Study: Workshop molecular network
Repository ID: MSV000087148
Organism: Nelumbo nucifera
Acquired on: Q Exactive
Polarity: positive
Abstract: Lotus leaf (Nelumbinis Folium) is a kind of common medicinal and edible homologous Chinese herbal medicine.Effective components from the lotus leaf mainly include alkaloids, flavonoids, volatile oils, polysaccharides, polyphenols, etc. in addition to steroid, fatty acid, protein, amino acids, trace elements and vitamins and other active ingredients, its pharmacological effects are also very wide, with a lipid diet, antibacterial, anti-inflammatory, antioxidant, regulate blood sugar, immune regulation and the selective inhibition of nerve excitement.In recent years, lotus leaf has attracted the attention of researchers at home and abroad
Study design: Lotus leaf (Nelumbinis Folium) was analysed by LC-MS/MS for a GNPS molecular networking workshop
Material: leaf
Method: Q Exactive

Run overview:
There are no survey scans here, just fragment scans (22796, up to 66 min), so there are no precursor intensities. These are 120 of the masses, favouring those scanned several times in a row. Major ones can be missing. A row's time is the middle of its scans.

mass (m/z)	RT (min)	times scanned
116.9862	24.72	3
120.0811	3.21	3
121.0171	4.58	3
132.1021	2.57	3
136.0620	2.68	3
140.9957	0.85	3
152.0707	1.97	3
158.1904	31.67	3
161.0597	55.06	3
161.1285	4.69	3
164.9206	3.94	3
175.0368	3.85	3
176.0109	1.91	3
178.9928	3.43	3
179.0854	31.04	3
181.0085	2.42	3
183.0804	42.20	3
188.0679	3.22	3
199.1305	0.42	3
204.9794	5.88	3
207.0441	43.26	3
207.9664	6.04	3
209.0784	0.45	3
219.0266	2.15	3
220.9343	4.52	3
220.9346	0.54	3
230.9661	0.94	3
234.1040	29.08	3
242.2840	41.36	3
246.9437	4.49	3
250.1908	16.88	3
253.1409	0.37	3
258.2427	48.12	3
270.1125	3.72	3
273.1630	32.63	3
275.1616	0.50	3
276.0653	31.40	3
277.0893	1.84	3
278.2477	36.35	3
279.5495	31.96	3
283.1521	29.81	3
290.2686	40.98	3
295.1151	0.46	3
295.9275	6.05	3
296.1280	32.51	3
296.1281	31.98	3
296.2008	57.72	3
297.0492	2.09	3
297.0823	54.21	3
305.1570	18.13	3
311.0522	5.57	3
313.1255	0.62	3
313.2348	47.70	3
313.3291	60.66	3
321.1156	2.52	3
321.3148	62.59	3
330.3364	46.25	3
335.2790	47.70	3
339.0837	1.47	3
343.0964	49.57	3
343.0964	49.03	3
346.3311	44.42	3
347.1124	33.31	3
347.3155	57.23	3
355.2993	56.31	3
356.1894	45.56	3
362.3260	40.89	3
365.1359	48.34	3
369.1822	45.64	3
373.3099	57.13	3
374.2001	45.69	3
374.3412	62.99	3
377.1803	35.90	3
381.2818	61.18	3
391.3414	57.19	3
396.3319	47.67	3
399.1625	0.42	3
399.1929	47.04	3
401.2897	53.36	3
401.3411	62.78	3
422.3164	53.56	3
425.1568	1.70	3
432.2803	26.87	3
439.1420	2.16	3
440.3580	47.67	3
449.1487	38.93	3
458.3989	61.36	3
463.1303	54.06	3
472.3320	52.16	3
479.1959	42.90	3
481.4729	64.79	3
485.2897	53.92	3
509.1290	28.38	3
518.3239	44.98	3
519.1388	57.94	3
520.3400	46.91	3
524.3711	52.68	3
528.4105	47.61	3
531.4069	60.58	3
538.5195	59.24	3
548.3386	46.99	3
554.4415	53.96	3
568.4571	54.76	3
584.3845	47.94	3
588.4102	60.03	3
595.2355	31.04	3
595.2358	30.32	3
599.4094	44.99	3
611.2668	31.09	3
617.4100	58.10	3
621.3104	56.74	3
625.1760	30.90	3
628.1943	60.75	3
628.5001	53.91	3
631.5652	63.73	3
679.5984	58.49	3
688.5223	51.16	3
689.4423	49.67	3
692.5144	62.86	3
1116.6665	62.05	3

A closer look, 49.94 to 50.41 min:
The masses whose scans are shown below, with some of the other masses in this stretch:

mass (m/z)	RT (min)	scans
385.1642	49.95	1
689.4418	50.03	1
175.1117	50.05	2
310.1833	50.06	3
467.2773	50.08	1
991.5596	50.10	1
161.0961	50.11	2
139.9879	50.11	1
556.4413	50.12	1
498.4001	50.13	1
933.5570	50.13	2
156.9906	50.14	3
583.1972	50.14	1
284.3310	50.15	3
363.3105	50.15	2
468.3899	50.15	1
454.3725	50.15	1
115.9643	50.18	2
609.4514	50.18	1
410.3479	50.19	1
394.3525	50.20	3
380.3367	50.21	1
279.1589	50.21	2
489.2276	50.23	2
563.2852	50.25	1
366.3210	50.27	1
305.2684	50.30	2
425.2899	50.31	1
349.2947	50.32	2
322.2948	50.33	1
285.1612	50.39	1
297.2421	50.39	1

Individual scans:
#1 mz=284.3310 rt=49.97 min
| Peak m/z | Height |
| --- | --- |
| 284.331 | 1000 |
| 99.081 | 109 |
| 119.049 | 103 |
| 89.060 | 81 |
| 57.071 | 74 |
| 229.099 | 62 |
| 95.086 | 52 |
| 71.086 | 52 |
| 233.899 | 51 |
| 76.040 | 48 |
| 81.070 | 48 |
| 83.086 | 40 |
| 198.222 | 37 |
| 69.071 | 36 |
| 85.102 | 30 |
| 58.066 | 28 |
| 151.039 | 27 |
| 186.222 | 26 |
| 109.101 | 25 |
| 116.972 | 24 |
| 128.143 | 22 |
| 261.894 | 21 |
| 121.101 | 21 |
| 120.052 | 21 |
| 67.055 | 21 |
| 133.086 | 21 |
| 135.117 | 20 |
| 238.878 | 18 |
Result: Best ion formula, uncertain: C19H42N+.

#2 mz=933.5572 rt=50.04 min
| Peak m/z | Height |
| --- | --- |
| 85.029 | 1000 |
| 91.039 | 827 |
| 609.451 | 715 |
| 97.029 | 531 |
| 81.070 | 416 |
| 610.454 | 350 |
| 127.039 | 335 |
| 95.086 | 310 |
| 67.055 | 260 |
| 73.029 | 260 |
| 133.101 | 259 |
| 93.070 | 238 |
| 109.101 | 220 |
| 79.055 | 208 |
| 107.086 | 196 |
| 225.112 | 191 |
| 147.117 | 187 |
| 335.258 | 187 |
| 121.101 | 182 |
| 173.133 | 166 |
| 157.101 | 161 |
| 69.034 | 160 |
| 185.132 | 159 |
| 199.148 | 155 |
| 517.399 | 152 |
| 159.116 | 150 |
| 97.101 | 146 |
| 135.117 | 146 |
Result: Mass differences fit C12H20O10 to 609.451. Small ions: 173.133 C13H17+, 147.117 C11H15+, 135.117 C10H15+, 133.101 C10H13+, 127.039 C6H7O3+, 121.101 C9H13+, 109.101 C8H13+, 107.086 C8H11+, 97.101 C7H13+, 97.029 C5H5O2+, 95.086 C7H11+, 93.070 C7H9+, 91.039 C3H7O3+, 85.029 C4H5O2+, 81.070 C6H9+, 79.055 C6H7+, 73.029 C3H5O2+, 69.034 C4H5O+.

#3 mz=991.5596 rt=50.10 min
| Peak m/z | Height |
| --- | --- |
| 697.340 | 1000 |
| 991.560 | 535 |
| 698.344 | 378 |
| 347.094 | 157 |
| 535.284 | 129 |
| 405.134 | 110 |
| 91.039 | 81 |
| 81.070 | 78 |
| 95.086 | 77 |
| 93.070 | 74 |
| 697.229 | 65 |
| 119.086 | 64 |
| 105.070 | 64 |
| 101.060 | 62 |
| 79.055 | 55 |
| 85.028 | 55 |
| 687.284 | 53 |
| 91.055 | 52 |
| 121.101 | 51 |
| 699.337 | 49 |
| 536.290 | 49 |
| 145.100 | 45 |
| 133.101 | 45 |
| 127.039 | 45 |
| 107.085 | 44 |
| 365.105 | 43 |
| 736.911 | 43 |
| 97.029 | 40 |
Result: Small ions: 121.101 C9H13+, 119.086 C9H11+, 105.070 C8H9+, 101.060 C5H9O2+, 95.086 C7H11+, 93.070 C7H9+, 91.055 C7H7+, 91.039 C3H7O3+, 85.028 C4H5O2+, 81.070 C6H9+, 79.055 C6H7+.

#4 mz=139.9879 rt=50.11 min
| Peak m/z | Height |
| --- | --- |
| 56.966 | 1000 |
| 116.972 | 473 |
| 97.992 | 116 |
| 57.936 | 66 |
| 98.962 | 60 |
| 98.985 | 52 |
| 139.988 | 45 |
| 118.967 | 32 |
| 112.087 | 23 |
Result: Likely inorganic or metal-containing ion.

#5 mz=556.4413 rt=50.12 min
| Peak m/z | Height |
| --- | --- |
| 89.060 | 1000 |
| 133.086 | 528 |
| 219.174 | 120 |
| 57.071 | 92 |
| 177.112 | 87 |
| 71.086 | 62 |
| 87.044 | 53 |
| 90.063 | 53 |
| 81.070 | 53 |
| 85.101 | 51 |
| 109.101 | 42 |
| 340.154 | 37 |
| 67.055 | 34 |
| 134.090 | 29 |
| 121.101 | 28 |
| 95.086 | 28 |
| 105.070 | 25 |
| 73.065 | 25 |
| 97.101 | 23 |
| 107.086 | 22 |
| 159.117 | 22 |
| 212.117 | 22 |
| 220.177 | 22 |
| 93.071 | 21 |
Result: C28H62NO9+; most likely C28H58O9 as [M+NH4]+. No structure assigned. Likely class: Organooxygen compounds.
Candidates for C28H58O9 [M+NH4]+, with the chance of each: 53% Octaethylene glycol monododecyl ether, CCCCCCCCCCCCOCCOCCOCCOCCOCCOCCOCCOCCO; 47% other
Peak formulas, by exact mass: 57.071 C4H9+; 71.086 C5H11+; 81.070 C6H9+; 85.101 C6H13+; 87.044 C4H7O2+; 89.060 C4H9O2+; 109.101 C8H13+; 133.086 C6H13O3+; 177.112 C8H17O4+; 219.174 C15H23O+

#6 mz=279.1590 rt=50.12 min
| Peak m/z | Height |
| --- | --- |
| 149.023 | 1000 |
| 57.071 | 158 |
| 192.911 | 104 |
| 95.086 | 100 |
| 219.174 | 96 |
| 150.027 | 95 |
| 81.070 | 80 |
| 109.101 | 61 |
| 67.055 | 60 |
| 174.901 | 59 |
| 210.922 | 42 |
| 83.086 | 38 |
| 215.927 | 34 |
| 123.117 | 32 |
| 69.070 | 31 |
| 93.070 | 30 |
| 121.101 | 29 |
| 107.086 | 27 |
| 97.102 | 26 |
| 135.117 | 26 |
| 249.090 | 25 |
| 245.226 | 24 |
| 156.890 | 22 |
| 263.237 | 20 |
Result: C16H23O4+; most likely C16H22O4 as [M+H]+. No structure assigned. Likely class: Benzene and substituted derivatives.
Peak formulas, by exact mass: 57.071 C4H9+; 67.055 C5H7+; 81.070 C6H9+; 95.086 C7H11+; 109.101 C8H13+; 149.023 C8H5O3+

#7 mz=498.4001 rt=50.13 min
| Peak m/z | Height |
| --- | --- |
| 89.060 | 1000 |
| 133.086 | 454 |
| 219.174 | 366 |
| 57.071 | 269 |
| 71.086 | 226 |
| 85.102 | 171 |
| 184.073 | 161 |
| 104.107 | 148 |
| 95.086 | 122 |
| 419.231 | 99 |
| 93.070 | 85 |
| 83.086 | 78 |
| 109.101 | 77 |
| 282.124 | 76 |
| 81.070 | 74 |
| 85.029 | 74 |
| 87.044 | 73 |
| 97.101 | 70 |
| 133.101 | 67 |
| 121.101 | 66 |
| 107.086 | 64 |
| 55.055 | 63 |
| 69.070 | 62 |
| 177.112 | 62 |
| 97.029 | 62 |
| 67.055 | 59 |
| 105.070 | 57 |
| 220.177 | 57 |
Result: C25H56NO8+; most likely C25H52O8 as [M+NH4]+. No structure assigned. Likely class: Organooxygen compounds.
Candidates for C25H52O8 [M+NH4]+, with the chance of each: 47% CCCCCCCCCCCOCCOCCOCCOCCOCCOCCOCCO; 53% other
Peak formulas, by exact mass: 55.055 C4H7+; 57.071 C4H9+; 67.055 C5H7+; 69.070 C5H9+; 71.086 C5H11+; 81.070 C6H9+; 83.086 C6H11+; 85.029 C4H5O2+; 85.102 C6H13+; 87.044 C4H7O2+; 89.060 C4H9O2+; 93.070 C7H9+; 95.086 C7H11+; 97.029 C5H5O2+; 97.101 C7H13+; 105.070 C8H9+; 107.086 C8H11+; 109.101 C8H13+; 121.101 C9H13+; 133.086 C6H13O3+; 133.101 C10H13+; 177.112 C8H17O4+; 219.174 C15H23O+

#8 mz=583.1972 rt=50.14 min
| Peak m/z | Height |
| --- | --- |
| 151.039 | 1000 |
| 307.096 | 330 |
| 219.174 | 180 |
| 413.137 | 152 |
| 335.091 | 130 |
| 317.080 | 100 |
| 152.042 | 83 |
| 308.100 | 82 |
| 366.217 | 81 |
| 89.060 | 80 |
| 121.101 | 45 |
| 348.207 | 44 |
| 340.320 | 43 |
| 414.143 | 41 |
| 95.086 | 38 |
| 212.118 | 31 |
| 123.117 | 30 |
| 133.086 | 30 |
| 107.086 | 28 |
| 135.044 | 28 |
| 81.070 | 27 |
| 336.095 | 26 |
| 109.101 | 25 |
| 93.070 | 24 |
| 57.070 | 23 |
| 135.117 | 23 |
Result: Small ions: 151.039 C8H7O3+, 89.060 C4H9O2+.

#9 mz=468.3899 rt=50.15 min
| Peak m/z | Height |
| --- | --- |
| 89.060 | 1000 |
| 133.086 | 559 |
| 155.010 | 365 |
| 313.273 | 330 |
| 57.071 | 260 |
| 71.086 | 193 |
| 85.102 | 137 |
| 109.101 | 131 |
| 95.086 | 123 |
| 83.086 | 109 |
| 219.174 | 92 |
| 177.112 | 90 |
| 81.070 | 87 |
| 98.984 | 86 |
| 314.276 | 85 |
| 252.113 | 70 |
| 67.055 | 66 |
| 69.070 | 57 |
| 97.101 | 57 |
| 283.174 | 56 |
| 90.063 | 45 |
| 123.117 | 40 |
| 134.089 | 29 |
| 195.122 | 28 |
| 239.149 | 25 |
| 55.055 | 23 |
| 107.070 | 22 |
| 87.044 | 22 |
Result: C24H54NO7+; most likely C24H50O7 as [M+NH4]+. No structure assigned. Likely class: Organooxygen compounds.
Candidates for C24H50O7 [M+NH4]+, with the chance of each: 16% Hexaethylene glycol monododecyl ether, CCCCCCCCCCCCOCCOCCOCCOCCOCCOCCO; 6% CCCCCCCC(CCCC)OCCOCCOCCOCCOCCOCCO; 5% CCCCCCCCCCC(C)OCCOCCOCCOCCOCCOCCO (in silico); 73% other
Peak formulas, by exact mass: 57.071 C4H9+; 67.055 C5H7+; 69.070 C5H9+; 71.086 C5H11+; 81.070 C6H9+; 83.086 C6H11+; 85.102 C6H13+; 95.086 C7H11+; 97.101 C7H13+; 109.101 C8H13+; 123.117 C9H15+; 219.174 C15H23O+

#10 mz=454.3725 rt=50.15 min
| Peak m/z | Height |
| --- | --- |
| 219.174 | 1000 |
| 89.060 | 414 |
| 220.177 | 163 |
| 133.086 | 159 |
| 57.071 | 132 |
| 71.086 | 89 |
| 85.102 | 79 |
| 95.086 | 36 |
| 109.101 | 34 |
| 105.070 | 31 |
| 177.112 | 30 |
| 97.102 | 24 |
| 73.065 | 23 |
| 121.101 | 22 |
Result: Small ions: 133.086 C6H13O3+, 89.060 C4H9O2+, 85.102 C6H13+.

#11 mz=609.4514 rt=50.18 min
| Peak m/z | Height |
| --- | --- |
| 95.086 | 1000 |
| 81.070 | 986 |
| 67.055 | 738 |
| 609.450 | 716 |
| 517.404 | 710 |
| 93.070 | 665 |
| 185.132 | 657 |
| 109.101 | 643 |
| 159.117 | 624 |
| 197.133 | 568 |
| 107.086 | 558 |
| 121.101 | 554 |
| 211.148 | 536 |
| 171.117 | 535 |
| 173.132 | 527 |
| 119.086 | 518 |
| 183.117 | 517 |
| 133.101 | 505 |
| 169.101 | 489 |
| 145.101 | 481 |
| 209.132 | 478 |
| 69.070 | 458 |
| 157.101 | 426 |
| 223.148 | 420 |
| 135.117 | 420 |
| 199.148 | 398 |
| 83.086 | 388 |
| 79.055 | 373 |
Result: Composition C39H61O5+; not identified further.
Peak formulas, by exact mass: 67.055 C5H7+; 69.070 C5H9+; 79.055 C6H7+; 81.070 C6H9+; 83.086 C6H11+; 93.070 C7H9+; 95.086 C7H11+; 107.086 C8H11+; 109.101 C8H13+; 119.086 C9H11+; 121.101 C9H13+; 133.101 C10H13+; 135.117 C10H15+; 145.101 C11H13+; 157.101 C12H13+; 159.117 C12H15+; 169.101 C13H13+; 171.117 C13H15+; 173.132 C13H17+; 183.117 C14H15+; 185.132 C14H17+; 197.133 C15H17+; 199.148 C15H19+; 209.132 C16H17+; 211.148 C16H19+; 223.148 C17H19+; 517.404 C36H53O2+ (C3H8O3 lost); 609.450 C39H61O5+ (precursor)

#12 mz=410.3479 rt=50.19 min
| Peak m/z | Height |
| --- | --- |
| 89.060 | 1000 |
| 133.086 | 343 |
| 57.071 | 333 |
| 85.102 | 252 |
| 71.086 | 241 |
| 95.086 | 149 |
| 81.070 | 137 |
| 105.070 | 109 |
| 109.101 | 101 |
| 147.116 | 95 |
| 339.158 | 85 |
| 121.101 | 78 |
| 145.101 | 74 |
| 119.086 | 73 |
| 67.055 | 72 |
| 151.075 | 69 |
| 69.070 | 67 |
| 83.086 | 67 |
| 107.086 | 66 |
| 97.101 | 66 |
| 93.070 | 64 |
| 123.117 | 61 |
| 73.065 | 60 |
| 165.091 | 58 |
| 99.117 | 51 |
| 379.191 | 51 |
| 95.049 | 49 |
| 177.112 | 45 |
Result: Small ions: 133.086 C6H13O3+, 123.117 C9H15+, 121.101 C9H13+, 119.086 C9H11+, 109.101 C8H13+, 107.086 C8H11+, 105.070 C8H9+, 99.117 C7H15+, 97.101 C7H13+, 95.086 C7H11+, 93.070 C7H9+, 89.060 C4H9O2+, 85.102 C6H13+, 83.086 C6H11+, 81.070 C6H9+, 73.065 C4H9O+, 69.070 C5H9+, 67.055 C5H7+.

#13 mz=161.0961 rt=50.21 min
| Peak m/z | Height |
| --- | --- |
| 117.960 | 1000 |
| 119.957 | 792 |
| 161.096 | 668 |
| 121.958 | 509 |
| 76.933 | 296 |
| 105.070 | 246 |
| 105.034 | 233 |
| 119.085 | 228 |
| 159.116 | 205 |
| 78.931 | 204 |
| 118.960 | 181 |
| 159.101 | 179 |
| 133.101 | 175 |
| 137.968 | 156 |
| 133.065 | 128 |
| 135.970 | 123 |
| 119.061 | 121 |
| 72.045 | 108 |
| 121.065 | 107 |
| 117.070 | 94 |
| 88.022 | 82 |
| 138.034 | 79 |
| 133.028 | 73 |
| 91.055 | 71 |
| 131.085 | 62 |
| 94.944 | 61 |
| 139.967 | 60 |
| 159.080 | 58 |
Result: Best ion formula, uncertain: C11H13O+. This spectrum alone may not be enough to confirm it. Some main peaks are unassigned, so the spectrum may be mixed.

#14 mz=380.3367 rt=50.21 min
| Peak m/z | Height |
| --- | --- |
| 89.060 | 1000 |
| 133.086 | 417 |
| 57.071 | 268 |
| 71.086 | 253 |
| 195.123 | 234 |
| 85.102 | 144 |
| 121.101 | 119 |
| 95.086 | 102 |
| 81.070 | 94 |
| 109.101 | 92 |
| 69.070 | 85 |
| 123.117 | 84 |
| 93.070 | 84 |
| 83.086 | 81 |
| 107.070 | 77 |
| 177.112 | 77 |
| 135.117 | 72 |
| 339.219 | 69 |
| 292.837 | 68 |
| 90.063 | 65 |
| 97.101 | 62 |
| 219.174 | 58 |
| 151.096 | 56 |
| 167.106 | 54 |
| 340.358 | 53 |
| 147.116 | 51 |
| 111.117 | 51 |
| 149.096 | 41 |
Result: 3,6,9,12-Tetraoxatetracosan-1-ol, CCCCCCCCCCCCOCCOCCOCCOCCO or a close isomer (C20H42O5, [M+NH4]+). Likely class: Organooxygen compounds.
Candidates for C20H42O5 [M+NH4]+, with the chance of each: 38% 3,6,9,12-Tetraoxatetracosan-1-ol, CCCCCCCCCCCCOCCOCCOCCOCCO; 5% 2-[2-[2-[2-(5-methylundecoxy)ethoxy]ethoxy]ethoxy]ethanol, CCCCCCC(C)CCCCOCCOCCOCCOCCO; 57% other
Peak formulas, by exact mass: 57.071 C4H9+; 69.070 C5H9+; 71.086 C5H11+; 81.070 C6H9+; 83.086 C6H11+; 85.102 C6H13+; 93.070 C7H9+; 95.086 C7H11+; 97.101 C7H13+; 107.070 C4H11O3+; 109.101 C8H13+; 111.117 C8H15+; 121.101 C9H13+; 123.117 C9H15+; 135.117 C10H15+; 147.116 C11H15+; 149.096 C10H13O+; 151.096 C6H15O4+; 167.106 C10H15O2+; 195.123 C8H19O5+

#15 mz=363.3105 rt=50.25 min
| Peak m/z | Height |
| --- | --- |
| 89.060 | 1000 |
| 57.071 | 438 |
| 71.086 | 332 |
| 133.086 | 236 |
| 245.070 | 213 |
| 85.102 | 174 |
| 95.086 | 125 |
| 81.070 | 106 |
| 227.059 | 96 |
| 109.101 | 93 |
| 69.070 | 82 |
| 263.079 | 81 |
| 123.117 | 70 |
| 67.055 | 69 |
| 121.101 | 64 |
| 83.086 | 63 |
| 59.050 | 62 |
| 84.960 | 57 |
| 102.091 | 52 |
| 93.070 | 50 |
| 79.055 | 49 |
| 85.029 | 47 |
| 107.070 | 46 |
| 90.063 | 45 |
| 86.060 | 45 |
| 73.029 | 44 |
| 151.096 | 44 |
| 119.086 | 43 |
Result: C20H43O5+; most likely C20H42O5 as [M+H]+. No structure assigned. Likely class: Organooxygen compounds.
Peak formulas, by exact mass: 57.071 C4H9+; 59.050 C3H7O+; 67.055 C5H7+; 69.070 C5H9+; 71.086 C5H11+; 73.029 C3H5O2+; 79.055 C6H7+; 81.070 C6H9+; 83.086 C6H11+; 85.029 C4H5O2+; 85.102 C6H13+; 93.070 C7H9+; 95.086 C7H11+; 107.070 C4H11O3+; 109.101 C8H13+; 119.086 C9H11+; 121.101 C9H13+; 123.117 C9H15+; 151.096 C6H15O4+

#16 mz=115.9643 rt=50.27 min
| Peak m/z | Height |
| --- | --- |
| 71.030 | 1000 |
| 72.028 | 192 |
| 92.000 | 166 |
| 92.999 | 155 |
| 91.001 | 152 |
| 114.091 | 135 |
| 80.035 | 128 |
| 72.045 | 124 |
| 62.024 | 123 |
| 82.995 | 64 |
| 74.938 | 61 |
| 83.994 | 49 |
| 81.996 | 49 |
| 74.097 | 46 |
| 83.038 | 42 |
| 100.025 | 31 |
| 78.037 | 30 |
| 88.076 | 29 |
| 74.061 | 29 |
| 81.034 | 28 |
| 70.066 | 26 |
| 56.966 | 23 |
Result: No annotation.

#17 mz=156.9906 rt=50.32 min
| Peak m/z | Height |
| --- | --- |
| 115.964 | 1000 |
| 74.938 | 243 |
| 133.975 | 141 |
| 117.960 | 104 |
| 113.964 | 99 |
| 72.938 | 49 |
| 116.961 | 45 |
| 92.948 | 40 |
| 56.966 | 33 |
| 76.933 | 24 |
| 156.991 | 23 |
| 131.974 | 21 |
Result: Likely inorganic or metal-containing ion.

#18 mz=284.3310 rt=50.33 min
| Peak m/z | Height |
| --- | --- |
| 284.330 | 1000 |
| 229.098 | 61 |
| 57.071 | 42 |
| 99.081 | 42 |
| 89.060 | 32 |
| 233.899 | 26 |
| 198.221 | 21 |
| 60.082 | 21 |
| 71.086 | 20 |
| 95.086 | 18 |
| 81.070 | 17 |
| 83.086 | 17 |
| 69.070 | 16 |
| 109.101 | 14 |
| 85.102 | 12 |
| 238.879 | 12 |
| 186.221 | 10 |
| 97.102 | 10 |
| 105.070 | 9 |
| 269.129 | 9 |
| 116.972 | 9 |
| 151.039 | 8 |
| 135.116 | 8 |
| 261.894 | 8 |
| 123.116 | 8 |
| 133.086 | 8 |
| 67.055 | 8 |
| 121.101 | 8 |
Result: Best ion formula, uncertain: C19H42N+.

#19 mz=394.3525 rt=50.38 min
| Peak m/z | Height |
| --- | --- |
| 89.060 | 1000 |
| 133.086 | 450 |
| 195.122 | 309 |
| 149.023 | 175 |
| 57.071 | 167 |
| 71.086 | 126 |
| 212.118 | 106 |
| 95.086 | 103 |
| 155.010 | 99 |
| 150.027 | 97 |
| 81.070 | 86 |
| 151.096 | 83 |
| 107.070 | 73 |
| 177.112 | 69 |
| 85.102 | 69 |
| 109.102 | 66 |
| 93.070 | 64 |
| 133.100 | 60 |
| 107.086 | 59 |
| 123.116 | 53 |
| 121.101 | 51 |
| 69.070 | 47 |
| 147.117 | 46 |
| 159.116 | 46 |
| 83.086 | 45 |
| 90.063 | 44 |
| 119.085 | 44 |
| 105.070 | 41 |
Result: Best ion formula, uncertain: C21H48NO5+.
Candidates for C21H44O5 [M+NH4]+, with the chance of each: 29% 2-[2-[2-(2-tridecoxyethoxy)ethoxy]ethoxy]ethanol, CCCCCCCCCCCCCOCCOCCOCCOCCO; 71% other
Peak formulas, by exact mass: 57.071 C4H9+; 69.070 C5H9+; 71.086 C5H11+; 81.070 C6H9+; 83.086 C6H11+; 85.102 C6H13+; 93.070 C7H9+; 95.086 C7H11+; 105.070 C8H9+; 107.070 C4H11O3+; 107.086 C8H11+; 109.102 C8H13+; 119.085 C9H11+; 121.101 C9H13+; 123.116 C9H15+; 133.100 C10H13+; 147.117 C11H15+; 151.096 C6H15O4+; 159.116 C12H15+; 195.122 C8H19O5+

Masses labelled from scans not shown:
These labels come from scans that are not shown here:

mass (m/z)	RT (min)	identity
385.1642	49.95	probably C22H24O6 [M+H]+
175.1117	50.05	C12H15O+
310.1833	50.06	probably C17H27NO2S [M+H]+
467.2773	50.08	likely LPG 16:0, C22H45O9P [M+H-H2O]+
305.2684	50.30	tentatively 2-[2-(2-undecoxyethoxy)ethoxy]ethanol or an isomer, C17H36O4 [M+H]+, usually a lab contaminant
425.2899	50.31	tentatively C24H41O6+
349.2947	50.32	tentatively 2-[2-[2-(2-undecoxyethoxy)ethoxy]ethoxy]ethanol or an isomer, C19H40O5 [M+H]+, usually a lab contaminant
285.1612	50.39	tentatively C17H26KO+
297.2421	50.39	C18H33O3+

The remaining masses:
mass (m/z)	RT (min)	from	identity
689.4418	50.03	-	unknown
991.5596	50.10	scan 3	unknown
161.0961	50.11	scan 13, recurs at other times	tentatively C11H13O+ (the spectrum may be mixed) (perhaps background, or a peak's tail)
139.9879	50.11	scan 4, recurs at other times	probably an inorganic or metal-containing ion (perhaps background, or a peak's tail)
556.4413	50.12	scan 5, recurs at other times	probably C28H58O9 [M+NH4]+ (perhaps background, or a peak's tail)
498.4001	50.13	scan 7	probably C25H52O8 [M+NH4]+
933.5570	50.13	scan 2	unknown
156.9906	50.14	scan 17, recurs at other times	probably an inorganic or metal-containing ion (perhaps background, or a peak's tail)
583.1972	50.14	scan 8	unknown
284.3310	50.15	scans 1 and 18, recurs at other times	tentatively C19H42N+ (perhaps background, or a peak's tail)
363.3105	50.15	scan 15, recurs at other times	probably C20H42O5 [M+H]+ (perhaps background, or a peak's tail)
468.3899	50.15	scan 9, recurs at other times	probably C24H50O7 [M+NH4]+ (perhaps background, or a peak's tail)
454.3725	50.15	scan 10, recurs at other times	unknown (perhaps background, or a peak's tail)
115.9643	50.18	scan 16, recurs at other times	unknown (perhaps background, or a peak's tail)
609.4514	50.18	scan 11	C39H61O5+
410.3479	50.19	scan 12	unknown
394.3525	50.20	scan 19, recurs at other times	tentatively C21H48NO5+ (perhaps background, or a peak's tail)
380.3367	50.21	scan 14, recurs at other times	3,6,9,12-Tetraoxatetracosan-1-ol or an isomer, C20H42O5 [M+NH4]+, usually a lab contaminant (perhaps background, or a peak's tail)
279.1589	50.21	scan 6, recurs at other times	probably C16H22O4 [M+H]+ (perhaps background, or a peak's tail)
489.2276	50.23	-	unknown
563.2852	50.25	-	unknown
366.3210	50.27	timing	probably [M+NH4]+ of the molecule that gives 349.2947 (C19H40O5), usually a lab contaminant
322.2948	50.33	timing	probably [M+NH4]+ of the molecule that gives 305.2684 (tentatively 2-[2-(2-undecoxyethoxy)ethoxy]ethanol or an isomer), usually a lab contaminant

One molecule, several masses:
- At 50.30 min, 2 masses probably come from one molecule, tentatively 2-[2-(2-undecoxyethoxy)ethoxy]ethanol or an isomer (C17H36O4), usually a lab contaminant: 305.2684 [M+H]+ and 322.2948 [M+NH4]+.
- At 50.32 min, 2 masses probably come from one molecule, tentatively 2-[2-[2-(2-undecoxyethoxy)ethoxy]ethoxy]ethanol or an isomer (C19H40O5), usually a lab contaminant: 349.2947 [M+H]+ and 366.3210 [M+NH4]+.